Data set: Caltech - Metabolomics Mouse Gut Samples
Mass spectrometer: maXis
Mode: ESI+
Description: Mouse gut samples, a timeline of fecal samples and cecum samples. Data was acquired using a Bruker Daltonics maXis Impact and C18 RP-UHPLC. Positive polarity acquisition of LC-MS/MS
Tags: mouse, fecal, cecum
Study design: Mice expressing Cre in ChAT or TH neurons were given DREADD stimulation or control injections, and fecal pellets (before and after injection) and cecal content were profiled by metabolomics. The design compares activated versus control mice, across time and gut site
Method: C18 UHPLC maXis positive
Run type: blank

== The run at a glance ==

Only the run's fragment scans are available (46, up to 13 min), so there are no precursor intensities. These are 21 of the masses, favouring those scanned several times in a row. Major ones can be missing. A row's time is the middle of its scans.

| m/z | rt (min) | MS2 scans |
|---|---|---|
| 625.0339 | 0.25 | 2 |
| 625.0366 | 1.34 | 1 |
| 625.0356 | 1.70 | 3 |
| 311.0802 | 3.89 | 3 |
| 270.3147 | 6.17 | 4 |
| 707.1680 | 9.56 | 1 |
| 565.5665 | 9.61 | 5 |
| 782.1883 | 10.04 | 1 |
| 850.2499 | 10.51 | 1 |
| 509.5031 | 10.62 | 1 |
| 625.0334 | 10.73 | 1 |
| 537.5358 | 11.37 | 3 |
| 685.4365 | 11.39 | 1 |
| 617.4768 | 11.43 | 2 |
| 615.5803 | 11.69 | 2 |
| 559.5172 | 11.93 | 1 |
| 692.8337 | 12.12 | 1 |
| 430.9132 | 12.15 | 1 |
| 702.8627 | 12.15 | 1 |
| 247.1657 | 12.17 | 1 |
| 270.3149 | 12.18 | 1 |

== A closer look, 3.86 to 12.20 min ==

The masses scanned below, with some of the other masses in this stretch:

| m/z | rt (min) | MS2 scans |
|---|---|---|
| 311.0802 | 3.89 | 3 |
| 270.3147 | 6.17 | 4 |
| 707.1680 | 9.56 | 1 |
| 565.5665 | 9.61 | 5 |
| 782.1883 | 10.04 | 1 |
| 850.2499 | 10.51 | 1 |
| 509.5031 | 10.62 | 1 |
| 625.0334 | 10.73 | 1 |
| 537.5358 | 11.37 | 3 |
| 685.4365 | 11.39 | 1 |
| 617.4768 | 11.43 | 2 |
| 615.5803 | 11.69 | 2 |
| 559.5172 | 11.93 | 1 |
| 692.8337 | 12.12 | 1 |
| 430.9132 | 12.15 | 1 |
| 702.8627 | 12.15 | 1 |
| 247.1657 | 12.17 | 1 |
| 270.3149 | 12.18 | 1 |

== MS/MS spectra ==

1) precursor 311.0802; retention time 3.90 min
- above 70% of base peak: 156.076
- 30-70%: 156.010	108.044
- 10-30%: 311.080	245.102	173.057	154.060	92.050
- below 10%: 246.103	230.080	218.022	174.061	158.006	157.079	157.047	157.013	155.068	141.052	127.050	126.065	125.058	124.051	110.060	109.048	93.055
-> Likely Sulfadimethoxine, COc1cc(NS(=O)(=O)c2ccc(N)cc2)nc(OC)n1 (C12H14N4O4S, [M+H]+). Likely class: Benzene and substituted derivatives.
Structure candidates for C12H14N4O4S [M+H]+, most likely first: Sulfadimethoxine, COc1cc(NS(=O)(=O)c2ccc(N)cc2)nc(OC)n1: 0.79; sulphamoprine, COc1cc(OC)nc(NS(=O)(=O)c2ccc(N)cc2)n1: 0.09; Sulfadoxine, COc1ncnc(NS(=O)(=O)c2ccc(N)cc2)c1OC: 0.05; none of these: 0.07
Annotated peaks: 92.050 = C6H6N+; 108.044 = C6H6NO+; 154.060 = C6H8N3O2+; 156.010 = C6H6NO2S+; 156.076 = C6H10N3O2+; 173.057 = C9H7N3O+•; 218.022 = C6H8N3O4S+ (C6H7N lost); 245.102 = C12H13N4O2+ (H2O2S lost); 311.080 = C12H15N4O4S+ (precursor)

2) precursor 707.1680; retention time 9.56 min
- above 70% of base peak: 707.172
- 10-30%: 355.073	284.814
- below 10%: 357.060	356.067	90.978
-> Likely siloxane background ion. A better scan would help confirm this.

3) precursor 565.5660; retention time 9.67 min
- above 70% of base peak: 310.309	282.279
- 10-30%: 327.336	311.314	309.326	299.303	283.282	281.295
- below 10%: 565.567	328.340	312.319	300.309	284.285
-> Likely N-[2-(hexadecanoylamino)ethyl]octadecanamide, CCCCCCCCCCCCCCCCCC(=O)NCCNC(=O)CCCCCCCCCCCCCCC or a close isomer (C36H72N2O2, [M+H]+). Likely class: Fatty Acyls.
Annotated peaks: 281.295 = C18H37N2+; 282.279 = C18H36NO+; 299.303 = C18H39N2O+; 309.326 = C20H41N2+; 310.309 = C20H40NO+; 327.336 = C20H43N2O+; 565.567 = C36H73N2O2+ (precursor)

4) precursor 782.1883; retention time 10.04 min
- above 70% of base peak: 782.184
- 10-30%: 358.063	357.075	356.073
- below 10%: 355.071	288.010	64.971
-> Tentatively Fast green FCF, CCN(Cc1cccc(S(=O)(=O)O)c1)c1ccc(C(=C2C=CC(=[N+](CC)Cc3cccc(S(=O)(=O)O)c3)C=C2)c2ccc(O)cc2S(=O)(=O)[O-])cc1 (C37H36N2O10S3, [M+NH4]+).

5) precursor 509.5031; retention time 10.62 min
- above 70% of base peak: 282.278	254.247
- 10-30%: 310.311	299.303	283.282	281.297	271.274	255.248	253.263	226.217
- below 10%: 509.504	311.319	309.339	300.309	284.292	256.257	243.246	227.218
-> [M+H]+ of C32H64N2O2; a weak lead is N-[2-(tetradecanoylamino)ethyl]hexadecanamide, CCCCCCCCCCCCCCCC(=O)NCCNC(=O)CCCCCCCCCCCCC or something close to it. Likely class: Fatty Acyls.
Annotated peaks: 226.217 = C14H28NO+; 253.263 = C16H33N2+; 254.247 = C16H32NO+; 271.274 = C16H35N2O+; 282.278 = C18H36NO+; 299.303 = C18H39N2O+; 310.311 = C20H40NO+; 509.504 = C32H65N2O2+ (precursor)

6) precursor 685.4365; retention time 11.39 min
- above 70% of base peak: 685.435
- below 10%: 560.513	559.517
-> Composition C42H63NaO4P+; not identified further. This ion alone may not settle the call.

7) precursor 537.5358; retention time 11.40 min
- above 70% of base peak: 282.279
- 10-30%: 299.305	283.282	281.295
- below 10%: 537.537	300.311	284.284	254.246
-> [M+H]+ of C34H68N2O2; a weak lead is N-[2-(hexadecanoylamino)ethyl]hexadecanamide, CCCCCCCCCCCCCCCC(=O)NCCNC(=O)CCCCCCCCCCCCCCC or something close to it. Likely class: Fatty Acyls.
Annotated peaks: 281.295 = C18H37N2+; 282.279 = C18H36NO+; 299.305 = C18H39N2O+; 537.537 = C34H69N2O2+ (precursor)

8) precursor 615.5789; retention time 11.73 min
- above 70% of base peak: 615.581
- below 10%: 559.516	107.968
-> Likely inorganic or metal-containing ion. A better scan would help confirm this.

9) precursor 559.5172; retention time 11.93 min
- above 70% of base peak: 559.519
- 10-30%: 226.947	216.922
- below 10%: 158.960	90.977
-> Likely inorganic or metal-containing ion.

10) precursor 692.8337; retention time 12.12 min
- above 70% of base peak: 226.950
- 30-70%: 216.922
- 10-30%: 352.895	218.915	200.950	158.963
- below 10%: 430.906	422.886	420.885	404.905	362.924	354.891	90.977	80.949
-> Likely inorganic or metal-containing ion.

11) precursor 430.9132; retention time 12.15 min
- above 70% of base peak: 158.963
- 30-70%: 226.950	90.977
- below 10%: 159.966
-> Likely salt cluster ion.

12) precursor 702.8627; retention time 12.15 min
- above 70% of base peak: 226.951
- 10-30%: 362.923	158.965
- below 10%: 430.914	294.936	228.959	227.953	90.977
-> Likely salt cluster ion. A better scan would help confirm this.

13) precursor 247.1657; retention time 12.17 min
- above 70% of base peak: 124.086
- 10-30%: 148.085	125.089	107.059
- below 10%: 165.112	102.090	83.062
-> Ion formula probably C12H19N6+.
Annotated peaks: 107.059 = C6H7N2+; 124.086 = C6H10N3+; 148.085 = C8H10N3+ (C4H9N3 lost); 165.112 = C8H13N4+ (C4H6N2 lost)

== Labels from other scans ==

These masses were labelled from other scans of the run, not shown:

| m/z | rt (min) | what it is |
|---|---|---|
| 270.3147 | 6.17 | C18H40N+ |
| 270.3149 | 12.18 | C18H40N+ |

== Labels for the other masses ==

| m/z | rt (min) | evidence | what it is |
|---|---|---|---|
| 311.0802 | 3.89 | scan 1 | likely Sulfadimethoxine, C12H14N4O4S [M+H]+, often an added standard |
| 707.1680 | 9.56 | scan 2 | probably a siloxane background ion |
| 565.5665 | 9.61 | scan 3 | likely N-[2-(hexadecanoylamino)ethyl]octadecanamide or an isomer, C36H72N2O2 [M+H]+, usually a lab contaminant |
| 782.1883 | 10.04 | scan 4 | tentatively Fast green FCF, C37H36N2O10S3 [M+NH4]+, usually a lab contaminant |
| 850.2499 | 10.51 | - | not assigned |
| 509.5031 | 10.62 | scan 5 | tentatively N-[2-(tetradecanoylamino)ethyl]hexadecanamide or an isomer, C32H64N2O2 [M+H]+, usually a lab contaminant |
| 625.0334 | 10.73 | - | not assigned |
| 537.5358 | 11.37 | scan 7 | tentatively N-[2-(hexadecanoylamino)ethyl]hexadecanamide or an isomer, C34H68N2O2 [M+H]+, usually a lab contaminant |
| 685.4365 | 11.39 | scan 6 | probably C42H63NaO4P+ |
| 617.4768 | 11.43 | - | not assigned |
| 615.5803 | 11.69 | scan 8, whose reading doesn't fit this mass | not assigned |
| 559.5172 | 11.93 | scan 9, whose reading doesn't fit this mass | not assigned |
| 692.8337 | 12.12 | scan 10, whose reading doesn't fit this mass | not assigned |
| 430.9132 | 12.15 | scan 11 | probably a salt cluster ion |
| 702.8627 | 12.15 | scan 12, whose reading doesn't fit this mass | not assigned |
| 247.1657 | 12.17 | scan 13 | tentatively C12H19N6+ |